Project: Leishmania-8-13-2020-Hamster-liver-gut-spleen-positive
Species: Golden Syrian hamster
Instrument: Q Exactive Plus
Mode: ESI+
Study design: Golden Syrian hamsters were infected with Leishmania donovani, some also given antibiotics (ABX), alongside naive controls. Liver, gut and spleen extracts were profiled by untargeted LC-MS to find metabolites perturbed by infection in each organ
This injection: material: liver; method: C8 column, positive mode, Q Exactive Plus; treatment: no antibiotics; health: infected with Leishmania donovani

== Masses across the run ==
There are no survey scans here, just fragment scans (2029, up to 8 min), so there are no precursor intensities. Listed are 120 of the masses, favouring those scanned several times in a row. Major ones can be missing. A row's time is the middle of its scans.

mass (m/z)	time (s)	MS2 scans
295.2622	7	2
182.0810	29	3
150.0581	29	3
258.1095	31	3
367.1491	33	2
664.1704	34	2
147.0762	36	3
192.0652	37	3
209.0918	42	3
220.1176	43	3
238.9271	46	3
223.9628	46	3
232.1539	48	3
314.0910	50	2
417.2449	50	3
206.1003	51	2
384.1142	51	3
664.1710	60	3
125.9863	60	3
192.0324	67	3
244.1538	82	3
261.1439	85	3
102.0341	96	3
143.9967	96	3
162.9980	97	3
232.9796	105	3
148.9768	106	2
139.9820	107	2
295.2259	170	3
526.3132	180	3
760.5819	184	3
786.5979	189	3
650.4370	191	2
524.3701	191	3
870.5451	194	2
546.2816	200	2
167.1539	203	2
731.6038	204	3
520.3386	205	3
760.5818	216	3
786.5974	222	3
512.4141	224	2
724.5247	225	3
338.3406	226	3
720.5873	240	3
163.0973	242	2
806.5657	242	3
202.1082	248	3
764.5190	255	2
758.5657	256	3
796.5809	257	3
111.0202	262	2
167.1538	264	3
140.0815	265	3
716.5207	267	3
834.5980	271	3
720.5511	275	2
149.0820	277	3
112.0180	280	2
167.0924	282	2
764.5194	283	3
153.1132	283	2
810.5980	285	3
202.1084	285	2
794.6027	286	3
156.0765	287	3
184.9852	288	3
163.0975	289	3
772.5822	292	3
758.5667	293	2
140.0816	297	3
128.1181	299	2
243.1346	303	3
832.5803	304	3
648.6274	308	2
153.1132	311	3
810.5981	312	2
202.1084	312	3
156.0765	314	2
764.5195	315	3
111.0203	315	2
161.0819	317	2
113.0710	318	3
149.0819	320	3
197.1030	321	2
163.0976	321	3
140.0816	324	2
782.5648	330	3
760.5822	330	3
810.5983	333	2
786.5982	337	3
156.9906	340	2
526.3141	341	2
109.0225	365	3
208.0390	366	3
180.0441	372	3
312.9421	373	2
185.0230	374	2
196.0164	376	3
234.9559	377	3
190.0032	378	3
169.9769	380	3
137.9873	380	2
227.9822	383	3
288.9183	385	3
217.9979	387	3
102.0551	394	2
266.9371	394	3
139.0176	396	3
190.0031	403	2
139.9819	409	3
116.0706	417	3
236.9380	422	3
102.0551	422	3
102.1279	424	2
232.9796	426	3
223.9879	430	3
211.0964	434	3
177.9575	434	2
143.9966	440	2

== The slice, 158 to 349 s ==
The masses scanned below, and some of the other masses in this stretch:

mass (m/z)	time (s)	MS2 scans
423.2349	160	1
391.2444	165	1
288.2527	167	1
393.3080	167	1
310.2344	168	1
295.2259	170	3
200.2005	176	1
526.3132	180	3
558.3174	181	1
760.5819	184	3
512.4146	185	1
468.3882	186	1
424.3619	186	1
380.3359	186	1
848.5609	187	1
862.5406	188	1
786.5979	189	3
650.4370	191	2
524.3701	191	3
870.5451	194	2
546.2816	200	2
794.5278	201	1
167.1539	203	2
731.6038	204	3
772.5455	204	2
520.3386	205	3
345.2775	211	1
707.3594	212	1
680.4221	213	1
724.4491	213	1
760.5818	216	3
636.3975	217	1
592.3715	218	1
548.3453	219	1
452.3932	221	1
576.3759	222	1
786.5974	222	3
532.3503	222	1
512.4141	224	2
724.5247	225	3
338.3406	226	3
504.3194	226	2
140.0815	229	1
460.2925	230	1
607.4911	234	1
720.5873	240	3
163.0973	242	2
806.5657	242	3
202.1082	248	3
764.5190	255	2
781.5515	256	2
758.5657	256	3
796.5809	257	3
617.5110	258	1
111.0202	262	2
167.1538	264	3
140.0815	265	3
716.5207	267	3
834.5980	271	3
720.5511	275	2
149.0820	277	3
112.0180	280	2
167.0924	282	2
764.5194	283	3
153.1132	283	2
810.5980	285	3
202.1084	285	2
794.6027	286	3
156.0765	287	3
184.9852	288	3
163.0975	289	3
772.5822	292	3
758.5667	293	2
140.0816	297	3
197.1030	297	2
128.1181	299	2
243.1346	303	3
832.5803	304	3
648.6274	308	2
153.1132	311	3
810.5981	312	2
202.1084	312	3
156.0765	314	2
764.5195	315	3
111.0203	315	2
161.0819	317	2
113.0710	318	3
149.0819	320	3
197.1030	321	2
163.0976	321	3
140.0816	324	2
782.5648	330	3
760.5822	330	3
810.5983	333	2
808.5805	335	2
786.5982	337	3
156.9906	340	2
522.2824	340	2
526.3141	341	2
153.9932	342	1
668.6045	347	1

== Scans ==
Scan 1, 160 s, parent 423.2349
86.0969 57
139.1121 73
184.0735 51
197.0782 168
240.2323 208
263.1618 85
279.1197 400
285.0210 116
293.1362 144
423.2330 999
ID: Fragments with one fitting formula: 139.1121 C9H15O+, 86.0969 C5H12N+. Formula: undetermined. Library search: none.

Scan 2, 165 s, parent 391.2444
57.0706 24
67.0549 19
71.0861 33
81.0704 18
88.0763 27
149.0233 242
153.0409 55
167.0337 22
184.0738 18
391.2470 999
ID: Best ion formula, uncertain: C21H36NaO5+. (p = 0.74).
Annotated peaks:
57.0706: C4H9+
67.0549: C5H7+
71.0861: C5H11+
81.0704: C6H9+
149.0233: C8H5O3+
167.0337: C8H7O4+
391.2470: C21H36NaO5+ precursor

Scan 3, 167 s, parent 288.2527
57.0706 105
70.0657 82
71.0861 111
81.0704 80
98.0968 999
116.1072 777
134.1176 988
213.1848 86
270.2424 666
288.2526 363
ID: [M+H]+ of C16H33NO3; best candidate, uncertain: N,N-bis(2-hydroxypropyl)decanamide, CCCCCCCCCC(=O)N(CC(C)O)CC(C)O. (p = 0.55). Class: Fatty Acyls.
Chance of each structure for C16H33NO3 [M+H]+:
N,N-bis(2-hydroxypropyl)decanamide, CCCCCCCCCC(=O)N(CC(C)O)CC(C)O (55%)
other (45%)
Annotated peaks:
57.0706: C4H9+
70.0657: C4H8N+
71.0861: C5H11+
81.0704: C6H9+
98.0968: C6H12N+
116.1072: C6H14NO+
134.1176: C6H16NO2+
213.1848: C13H25O2+
270.2424: C16H32NO2+
288.2526: C16H34NO3+ precursor

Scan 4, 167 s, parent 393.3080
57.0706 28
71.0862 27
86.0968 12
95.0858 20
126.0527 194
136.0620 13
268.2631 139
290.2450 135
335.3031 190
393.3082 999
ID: [M+Na]+ of C21H42N2O3; probably Myristamidopropyl betaine, CCCCCCCCCCCCCC(=O)NCCC[N+](C)(C)CC(=O)[O-] or a near isomer. (p = 0.72). Class: Carboxylic acids and derivatives.
Annotated peaks:
57.0706: C4H9+
71.0862: C5H11+
86.0968: C5H12N+
95.0858: C7H11+
126.0527: C4H9NNaO2+
268.2631: C17H34NO+
290.2450: C17H33NNaO+
335.3031: C19H40N2NaO+
393.3082: C21H42N2NaO3+ precursor

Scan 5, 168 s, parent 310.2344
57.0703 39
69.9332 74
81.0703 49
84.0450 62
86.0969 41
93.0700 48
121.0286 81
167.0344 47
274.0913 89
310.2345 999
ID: Appears at about the same time as scan 3, and the two masses fit one molecule, C16H33NO3, as [M+H]+ there and [M+Na]+ here. The ion is then C16H33NNaO3+.
Annotated peaks:
57.0703: C4H9+
81.0703: C6H9+
84.0450: C4H6NO+
86.0969: C5H12N+
93.0700: C7H9+
310.2345: C16H33NNaO3+ precursor

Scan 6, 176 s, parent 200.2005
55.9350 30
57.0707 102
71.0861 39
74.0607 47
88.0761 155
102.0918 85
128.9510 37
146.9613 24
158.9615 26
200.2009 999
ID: [M+H]+ of C12H25NO; a weak lead is Dodecanamide, CCCCCCCCCCCC(N)=O or something close to it. (p = 0.61).
Annotated peaks:
57.0707: C4H9+
71.0861: C5H11+
74.0607: C3H8NO+
88.0761: C4H10NO+
102.0918: C5H12NO+
200.2009: C12H26NO+ precursor

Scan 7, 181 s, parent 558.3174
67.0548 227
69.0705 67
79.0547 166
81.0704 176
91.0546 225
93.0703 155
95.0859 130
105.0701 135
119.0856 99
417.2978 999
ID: Ion formula C28H49NO8P+; adduct and structure open. (p = 1.00). Class: Glycerophospholipids.
Annotated peaks:
67.0548: C5H7+
69.0705: C5H9+
79.0547: C6H7+
81.0704: C6H9+
91.0546: C7H7+
93.0703: C7H9+
95.0859: C7H11+
105.0701: C8H9+
119.0856: C9H11+

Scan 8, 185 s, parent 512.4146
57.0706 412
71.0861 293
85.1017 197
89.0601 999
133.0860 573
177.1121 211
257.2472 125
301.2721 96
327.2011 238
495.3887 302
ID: [M+NH4]+ of C26H54O8; a weak lead is Dodecylheptaglycol, CCCCCCCCCCCCOCCOCCOCCOCCOCCOCCOCCO or something close to it. (p = 0.52). Class: Organooxygen compounds.
Chance of each structure for C26H54O8 [M+NH4]+:
Dodecylheptaglycol, CCCCCCCCCCCCOCCOCCOCCOCCOCCOCCOCCO (33%)
other (67%)
Annotated peaks:
57.0706: C4H9+
71.0861: C5H11+
85.1017: C6H13+
89.0601: C4H9O2+
133.0860: C6H13O3+
177.1121: C8H17O4+
257.2472: C16H33O2+
327.2011: C14H31O8+
495.3887: C26H55O8+

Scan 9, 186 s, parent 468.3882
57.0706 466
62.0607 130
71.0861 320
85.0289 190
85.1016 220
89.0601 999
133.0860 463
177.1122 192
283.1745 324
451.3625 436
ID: [M+NH4]+ of C24H50O7; a weak lead is Hexaethylene glycol monododecyl ether, CCCCCCCCCCCCOCCOCCOCCOCCOCCOCCO or something close to it. (p = 0.52). Class: Organooxygen compounds.
Chance of each structure for C24H50O7 [M+NH4]+:
Hexaethylene glycol monododecyl ether, CCCCCCCCCCCCOCCOCCOCCOCCOCCOCCO (34%)
other (66%)
Annotated peaks:
57.0706: C4H9+
71.0861: C5H11+
85.0289: C4H5O2+
85.1016: C6H13+
283.1745: C12H27O7+
451.3625: C24H51O7+

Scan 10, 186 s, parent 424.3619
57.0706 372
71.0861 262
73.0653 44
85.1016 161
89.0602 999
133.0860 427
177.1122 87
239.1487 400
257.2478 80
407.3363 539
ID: [M+NH4]+ of C22H46O6; probably Laureth-5, CCCCCCCCCCCCOCCOCCOCCOCCOCCO or a near isomer. (p = 0.79). Class: Organooxygen compounds.
Annotated peaks:
57.0706: C4H9+
71.0861: C5H11+
73.0653: C4H9O+
85.1016: C6H13+
239.1487: C10H23O6+
407.3363: C22H47O6+

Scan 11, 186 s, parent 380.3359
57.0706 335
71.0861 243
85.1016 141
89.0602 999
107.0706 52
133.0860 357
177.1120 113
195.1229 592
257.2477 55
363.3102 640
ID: [M+NH4]+ of C20H42O5; probably 3,6,9,12-Tetraoxatetracosan-1-ol, CCCCCCCCCCCCOCCOCCOCCOCCO or a near isomer. (p = 0.80). Class: Organooxygen compounds.
Annotated peaks:
57.0706: C4H9+
71.0861: C5H11+
85.1016: C6H13+
107.0706: C4H11O3+
195.1229: C8H19O5+
363.3102: C20H43O5+

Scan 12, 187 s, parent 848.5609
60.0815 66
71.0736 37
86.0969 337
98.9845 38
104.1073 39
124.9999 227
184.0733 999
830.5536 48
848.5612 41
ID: Fragments with one fitting formula: 86.0969 C5H12N+, 60.0815 C3H10N+. Formula: undetermined. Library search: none.

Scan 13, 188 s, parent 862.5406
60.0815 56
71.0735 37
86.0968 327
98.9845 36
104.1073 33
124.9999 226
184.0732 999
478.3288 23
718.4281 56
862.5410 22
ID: Fragments with one fitting formula: 86.0968 C5H12N+, 60.0815 C3H10N+. Formula: undetermined. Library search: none.

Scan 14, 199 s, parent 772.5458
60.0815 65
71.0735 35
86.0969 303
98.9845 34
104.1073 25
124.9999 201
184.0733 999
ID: Probably PC 34:3;O, C42H78NO9P, as [M+H]+. (p = 0.87).
Annotated peaks:
60.0815: C3H10N+
86.0969: C5H12N+
124.9999: C2H6O4P+
184.0733: C5H15NO4P+

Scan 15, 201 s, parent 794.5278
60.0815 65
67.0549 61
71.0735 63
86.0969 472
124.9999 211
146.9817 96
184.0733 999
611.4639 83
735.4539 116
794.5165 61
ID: Appears at about the same time as scan 14, and the two masses fit one molecule, C42H78NO9P, as [M+H]+ there and [M+Na]+ here. Going by this scan only: Fragments with one fitting formula: 86.0969 C5H12N+, 67.0549 C5H7+, 60.0815 C3H10N+. Formula: undetermined. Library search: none.

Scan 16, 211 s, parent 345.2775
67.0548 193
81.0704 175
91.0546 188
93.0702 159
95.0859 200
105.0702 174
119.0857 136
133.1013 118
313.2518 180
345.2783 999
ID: Tentatively the lipid FA 22:4;O methyl ester (C23H38O3, [M+H-H2O]+). (p = 0.59).
Annotated peaks:
67.0548: C5H7+
81.0704: C6H9+
91.0546: C7H7+
93.0702: C7H9+
95.0859: C7H11+
105.0702: C8H9+
119.0857: C9H11+
133.1013: C10H13+
313.2518: C22H33O+
345.2783: C23H37O2+ precursor

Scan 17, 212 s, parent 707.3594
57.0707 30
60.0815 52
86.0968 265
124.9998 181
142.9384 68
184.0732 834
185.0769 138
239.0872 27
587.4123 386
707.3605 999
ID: Fragments with one fitting formula: 86.0968 C5H12N+, 60.0815 C3H10N+. Formula: undetermined. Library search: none.

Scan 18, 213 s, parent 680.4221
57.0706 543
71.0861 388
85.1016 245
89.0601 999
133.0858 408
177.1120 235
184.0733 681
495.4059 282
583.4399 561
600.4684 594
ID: Neutral losses: SO3 to 600.4684. Fragments with one fitting formula: 89.0601 C4H9O2+, 85.1016 C6H13+, 71.0861 C5H11+, 57.0706 C4H9+. Formula: undetermined. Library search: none.

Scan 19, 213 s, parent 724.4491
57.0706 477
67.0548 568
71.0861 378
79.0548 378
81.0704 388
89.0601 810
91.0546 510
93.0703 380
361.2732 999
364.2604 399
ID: Fragments with one fitting formula: 93.0703 C7H9+, 91.0546 C7H7+, 89.0601 C4H9O2+, 81.0704 C6H9+, 79.0548 C6H7+, 71.0861 C5H11+, 67.0548 C5H7+, 57.0706 C4H9+. Formula: undetermined. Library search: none.

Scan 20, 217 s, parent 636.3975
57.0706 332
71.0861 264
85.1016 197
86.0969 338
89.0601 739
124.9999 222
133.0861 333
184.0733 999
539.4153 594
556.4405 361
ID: Fragments with one fitting formula: 89.0601 C4H9O2+, 86.0969 C5H12N+, 85.1016 C6H13+, 71.0861 C5H11+, 57.0706 C4H9+. Formula: undetermined. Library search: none.

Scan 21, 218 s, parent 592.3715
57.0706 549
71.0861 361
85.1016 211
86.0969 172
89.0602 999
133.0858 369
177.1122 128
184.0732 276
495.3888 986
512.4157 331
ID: Likely formula C26H54O11S ([M+NH4]+, ion C26H58NO11S+). (p = 0.84).
Chance of each structure for C26H54O11S [M+NH4]+:
CCCCCCCCCCCCOCCOCCOCCOCCOCCOCCOCCOS(=O)(=O)O (52%)
other (48%)
Annotated peaks:
57.0706: C4H9+
71.0861: C5H11+
85.1016: C6H13+
89.0602: C4H9O2+
133.0858: C6H13O3+
177.1122: C8H17O4+
495.3888: C26H55O8+

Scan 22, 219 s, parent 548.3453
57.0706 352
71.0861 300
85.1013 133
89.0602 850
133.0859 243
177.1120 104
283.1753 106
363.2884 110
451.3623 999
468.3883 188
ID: [M+NH4]+ of C24H50O10S; a weak lead is CCCCCCCCCCCCOCCOCCOCCOCCOCCOCCOS(=O)(=O)O or something close to it. (p = 0.55). Class: Organic sulfuric acids and derivatives.
Annotated peaks:
57.0706: C4H9+
71.0861: C5H11+
85.1013: C6H13+
89.0602: C4H9O2+
133.0859: C6H13O3+
177.1120: C8H17O4+
283.1753: C12H27O7+
451.3623: C24H51O7+

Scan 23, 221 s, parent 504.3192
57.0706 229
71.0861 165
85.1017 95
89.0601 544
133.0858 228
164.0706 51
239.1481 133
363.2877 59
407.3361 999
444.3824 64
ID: [M+NH4]+ of C22H46O9S; probably C12-alkyl-5-ethoxy-sulfate, CCCCCCCCCCCCOCCOCCOCCOCCOCCOS(=O)(=O)O or a near isomer. (p = 0.71). Class: Organic sulfuric acids and derivatives.
Annotated peaks:
57.0706: C4H9+
71.0861: C5H11+
85.1017: C6H13+
89.0601: C4H9O2+
133.0858: C6H13O3+
164.0706: C9H10NO2+
239.1481: C14H23OS+
407.3361: C22H47O6+

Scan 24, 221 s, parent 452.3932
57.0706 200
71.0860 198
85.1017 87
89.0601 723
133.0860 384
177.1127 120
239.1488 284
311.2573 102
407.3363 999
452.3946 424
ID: [M+NH4]+ of C24H50O6; a weak lead is CCCCCCCCCCCCCCOCCOCCOCCOCCOCCO or something close to it. (p = 0.57). Class: Organooxygen compounds.
Annotated peaks:
57.0706: C4H9+
71.0860: C5H11+
85.1017: C6H13+
239.1488: C10H23O6+
407.3363: C22H47O6+
452.3946: C24H54NO6+ precursor

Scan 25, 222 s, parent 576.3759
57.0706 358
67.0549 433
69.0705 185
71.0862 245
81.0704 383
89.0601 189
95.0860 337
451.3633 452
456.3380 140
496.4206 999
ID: Neutral losses: SO3 to 496.4206. Fragments with one fitting formula: 95.0860 C7H11+, 89.0601 C4H9O2+, 81.0704 C6H9+, 71.0862 C5H11+, 69.0705 C5H9+, 67.0549 C5H7+, 57.0706 C4H9+. Formula: undetermined. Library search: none.

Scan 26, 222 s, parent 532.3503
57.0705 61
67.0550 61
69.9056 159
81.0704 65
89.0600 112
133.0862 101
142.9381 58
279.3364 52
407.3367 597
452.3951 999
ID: Neutral losses: SO3 to 452.3951. Fragments with one fitting formula: 89.0600 C4H9O2+, 81.0704 C6H9+, 67.0550 C5H7+, 57.0705 C4H9+. Formula: undetermined. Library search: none.

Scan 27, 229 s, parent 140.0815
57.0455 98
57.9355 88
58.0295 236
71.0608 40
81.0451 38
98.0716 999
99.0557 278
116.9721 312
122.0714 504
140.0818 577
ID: Likely formula C6H9N3O ([M+H]+, ion C6H10N3O+). (p = 0.83).
Annotated peaks:
57.0455: C2H5N2+
58.0295: C2H4NO+
71.0608: C3H7N2+
98.0716: C4H8N3+
99.0557: C4H7N2O+
122.0714: C6H8N3+
140.0818: C6H10N3O+ precursor

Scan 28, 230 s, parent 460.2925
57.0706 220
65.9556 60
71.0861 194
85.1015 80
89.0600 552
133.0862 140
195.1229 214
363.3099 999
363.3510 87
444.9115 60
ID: [M+NH4]+ of C20H42O8S; a weak lead is CCCCCCCCCCCCOCCOCCOCCOCCOS(=O)(=O)O or something close to it. (p = 0.68). Class: Organic sulfuric acids and derivatives.
Annotated peaks:
57.0706: C4H9+
71.0861: C5H11+
85.1015: C6H13+
89.0600: C4H9O2+
133.0862: C6H13O3+
195.1229: C8H19O5+
363.3099: C20H43O5+

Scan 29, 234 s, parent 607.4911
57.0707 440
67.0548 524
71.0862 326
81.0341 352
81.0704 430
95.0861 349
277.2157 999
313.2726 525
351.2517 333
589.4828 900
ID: Neutral losses: H2O to 589.4828. Fragments with one fitting formula: 95.0861 C7H11+, 81.0704 C6H9+, 81.0341 C5H5O+, 71.0862 C5H11+, 67.0548 C5H7+, 57.0707 C4H9+. Formula: undetermined. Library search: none.

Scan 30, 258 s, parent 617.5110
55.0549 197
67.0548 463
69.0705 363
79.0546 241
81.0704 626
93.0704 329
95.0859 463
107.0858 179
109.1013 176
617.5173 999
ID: Likely formula C39H68O5 ([M+H]+, ion C39H69O5+). (p = 0.79).
Annotated peaks:
55.0549: C4H7+
67.0548: C5H7+
69.0705: C5H9+
79.0546: C6H7+
81.0704: C6H9+
93.0704: C7H9+
95.0859: C7H11+
107.0858: C8H11+
109.1013: C8H13+
617.5173: C39H69O5+ precursor

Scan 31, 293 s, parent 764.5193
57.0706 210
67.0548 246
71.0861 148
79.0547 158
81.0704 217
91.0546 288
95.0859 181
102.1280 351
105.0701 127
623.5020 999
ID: [M+H]+ of PE 38:6, C43H74NO8P (rule-based lipid annotation). Sum composition; the individual chains are not resolved.
Annotated peaks:
57.0706: C4H9+
67.0548: C5H7+
71.0861: C5H11+
79.0547: C6H7+
81.0704: C6H9+
91.0546: C7H7+
95.0859: C7H11+
102.1280: C6H16N+
105.0701: C8H9+

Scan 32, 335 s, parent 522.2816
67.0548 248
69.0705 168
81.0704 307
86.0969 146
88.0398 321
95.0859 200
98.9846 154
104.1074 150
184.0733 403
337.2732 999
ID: Probably LPS 18:2, C24H44NO9P, as [M+H]+. (p = 0.83).
Annotated peaks:
67.0548: C5H7+
69.0705: C5H9+
81.0704: C6H9+
86.0969: C5H12N+
88.0398: C3H6NO2+
95.0859: C7H11+
98.9846: H4O4P+
104.1074: C5H14NO+
184.0733: C5H15NO4P+
337.2732: C21H37O3+

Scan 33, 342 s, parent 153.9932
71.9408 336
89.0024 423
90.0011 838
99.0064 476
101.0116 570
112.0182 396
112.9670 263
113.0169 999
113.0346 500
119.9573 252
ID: Formula: undetermined. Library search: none.

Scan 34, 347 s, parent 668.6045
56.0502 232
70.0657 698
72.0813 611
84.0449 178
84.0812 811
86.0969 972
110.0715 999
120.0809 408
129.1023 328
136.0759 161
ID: Fragments with one fitting formula: 120.0809 C8H10N+, 110.0715 C5H8N3+, 86.0969 C5H12N+, 84.0812 C5H10N+, 84.0449 C4H6NO+, 72.0813 C4H10N+, 70.0657 C4H8N+, 56.0502 C3H6N+. Ranked ion formulas (unconfirmed): C43H78N3O2+ 0.13. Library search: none.

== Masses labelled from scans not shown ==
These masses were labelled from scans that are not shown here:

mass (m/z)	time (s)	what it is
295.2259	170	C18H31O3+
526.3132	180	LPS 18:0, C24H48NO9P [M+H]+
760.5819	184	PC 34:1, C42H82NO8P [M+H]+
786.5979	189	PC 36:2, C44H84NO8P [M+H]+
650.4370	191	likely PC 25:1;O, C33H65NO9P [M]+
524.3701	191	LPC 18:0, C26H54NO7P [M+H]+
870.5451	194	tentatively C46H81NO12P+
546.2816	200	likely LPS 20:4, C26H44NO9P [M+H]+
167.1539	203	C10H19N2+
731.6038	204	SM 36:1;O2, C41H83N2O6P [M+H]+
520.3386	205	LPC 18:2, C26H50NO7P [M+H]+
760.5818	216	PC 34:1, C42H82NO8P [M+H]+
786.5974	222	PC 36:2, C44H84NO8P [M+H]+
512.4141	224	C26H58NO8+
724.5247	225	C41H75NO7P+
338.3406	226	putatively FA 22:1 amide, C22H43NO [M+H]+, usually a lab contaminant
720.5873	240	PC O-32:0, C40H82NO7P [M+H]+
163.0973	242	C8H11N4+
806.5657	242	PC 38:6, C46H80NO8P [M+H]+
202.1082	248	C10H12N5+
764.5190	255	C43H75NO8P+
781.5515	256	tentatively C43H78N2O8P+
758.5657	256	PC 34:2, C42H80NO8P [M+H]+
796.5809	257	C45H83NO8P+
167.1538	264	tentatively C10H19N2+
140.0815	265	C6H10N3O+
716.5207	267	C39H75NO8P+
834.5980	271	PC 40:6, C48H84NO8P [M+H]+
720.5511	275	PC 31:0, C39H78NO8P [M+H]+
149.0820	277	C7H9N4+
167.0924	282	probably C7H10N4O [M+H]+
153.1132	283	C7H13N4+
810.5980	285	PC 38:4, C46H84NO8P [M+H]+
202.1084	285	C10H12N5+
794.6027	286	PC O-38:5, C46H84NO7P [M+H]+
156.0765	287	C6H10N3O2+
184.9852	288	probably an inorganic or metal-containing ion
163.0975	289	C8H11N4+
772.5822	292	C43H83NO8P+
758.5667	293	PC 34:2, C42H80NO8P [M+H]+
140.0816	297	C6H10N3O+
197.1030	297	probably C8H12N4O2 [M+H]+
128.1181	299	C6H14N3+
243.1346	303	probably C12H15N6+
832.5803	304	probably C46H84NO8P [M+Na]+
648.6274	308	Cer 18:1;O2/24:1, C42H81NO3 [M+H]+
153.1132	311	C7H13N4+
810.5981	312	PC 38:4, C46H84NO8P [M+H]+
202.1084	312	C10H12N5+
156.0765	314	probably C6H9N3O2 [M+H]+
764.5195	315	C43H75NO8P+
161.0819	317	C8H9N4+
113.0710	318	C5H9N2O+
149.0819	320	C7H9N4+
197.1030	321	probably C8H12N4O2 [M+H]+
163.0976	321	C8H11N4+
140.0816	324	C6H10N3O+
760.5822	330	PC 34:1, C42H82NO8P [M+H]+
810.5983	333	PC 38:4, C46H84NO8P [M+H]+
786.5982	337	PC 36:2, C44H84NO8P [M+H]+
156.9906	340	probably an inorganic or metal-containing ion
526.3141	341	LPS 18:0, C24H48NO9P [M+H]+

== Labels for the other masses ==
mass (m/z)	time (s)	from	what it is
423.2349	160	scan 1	unknown
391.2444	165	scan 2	tentatively C21H36NaO5+
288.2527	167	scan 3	tentatively N,N-bis(2-hydroxypropyl)decanamide, C16H33NO3 [M+H]+, usually a lab contaminant
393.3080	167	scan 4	likely Myristamidopropyl betaine or an isomer, C21H42N2O3 [M+Na]+, usually a lab contaminant
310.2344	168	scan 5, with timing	probably [M+Na]+ of the molecule that gives 288.2527 (tentatively N,N-bis(2-hydroxypropyl)decanamide), usually a lab contaminant
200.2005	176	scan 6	tentatively Dodecanamide or an isomer, C12H25NO [M+H]+, usually a lab contaminant
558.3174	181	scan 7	C28H49NO8P+
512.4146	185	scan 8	tentatively Dodecylheptaglycol or an isomer, C26H54O8 [M+NH4]+, usually a lab contaminant
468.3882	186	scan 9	tentatively Hexaethylene glycol monododecyl ether or an isomer, C24H50O7 [M+NH4]+, usually a lab contaminant
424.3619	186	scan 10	likely Laureth-5 or an isomer, C22H46O6 [M+NH4]+, usually a lab contaminant
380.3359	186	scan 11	likely 3,6,9,12-Tetraoxatetracosan-1-ol or an isomer, C20H42O5 [M+NH4]+, usually a lab contaminant
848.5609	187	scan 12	unknown
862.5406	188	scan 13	unknown
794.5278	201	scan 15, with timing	probably [M+Na]+ of the molecule that gives 772.5455 (likely PC 34:3;O)
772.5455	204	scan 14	likely PC 34:3;O, C42H78NO9P [M+H]+
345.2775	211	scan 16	tentatively FA 22:4;O methyl ester, C23H38O3 [M+H-H2O]+
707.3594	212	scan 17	unknown
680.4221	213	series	probably a PEG-type polymer or detergent, one of a series with steps of C2H4O
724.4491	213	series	probably a PEG-type polymer or detergent, one of a series with steps of C2H4O
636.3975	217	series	probably a PEG-type polymer or detergent, one of a series with steps of C2H4O
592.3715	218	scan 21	probably C26H54O11S [M+NH4]+, in a PEG-type series, so probably a contaminant
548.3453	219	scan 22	tentatively CCCCCCCCCCCCOCCOCCOCCOCCOCCOCCOS(=O)(=O)O or an isomer, C24H50O10S [M+NH4]+, usually a lab contaminant
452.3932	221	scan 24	tentatively CCCCCCCCCCCCCCOCCOCCOCCOCCOCCO or an isomer, C24H50O6 [M+NH4]+, usually a lab contaminant
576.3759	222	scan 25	unknown
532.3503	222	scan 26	unknown
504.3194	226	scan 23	likely C12-alkyl-5-ethoxy-sulfate or an isomer, C22H46O9S [M+NH4]+, usually a lab contaminant
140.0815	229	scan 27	probably C6H9N3O [M+H]+
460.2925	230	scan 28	tentatively CCCCCCCCCCCCOCCOCCOCCOCCOS(=O)(=O)O or an isomer, C20H42O8S [M+NH4]+, usually a lab contaminant
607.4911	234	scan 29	unknown
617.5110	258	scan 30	probably C39H68O5 [M+H]+
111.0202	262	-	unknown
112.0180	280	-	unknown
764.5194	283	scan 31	PE 38:6, C43H74NO8P [M+H]+
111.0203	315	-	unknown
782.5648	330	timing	probably [M+Na]+ of the molecule that gives 760.5822 (PC 34:1)
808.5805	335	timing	probably [M+Na]+ of the molecule that gives 786.5982 (PC 36:2)
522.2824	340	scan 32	likely LPS 18:2, C24H44NO9P [M+H]+
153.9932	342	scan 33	unknown
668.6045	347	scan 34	unknown

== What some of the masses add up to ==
- At 167 s, 2 masses probably come from one molecule, tentatively N,N-bis(2-hydroxypropyl)decanamide (C16H33NO3), usually a lab contaminant: 288.2527 [M+H]+ and 310.2344 [M+Na]+.
- At 204 s, 2 masses probably come from one molecule, likely PC 34:3;O (C42H78NO9P): 772.5455 [M+H]+ and 794.5278 [M+Na]+.
- At 330 s, 2 masses probably come from one molecule, PC 34:1 (C42H82NO8P): 760.5822 [M+H]+ and 782.5648 [M+Na]+.
- At 337 s, 2 masses probably come from one molecule, PC 36:2 (C44H84NO8P): 786.5982 [M+H]+ and 808.5805 [M+Na]+.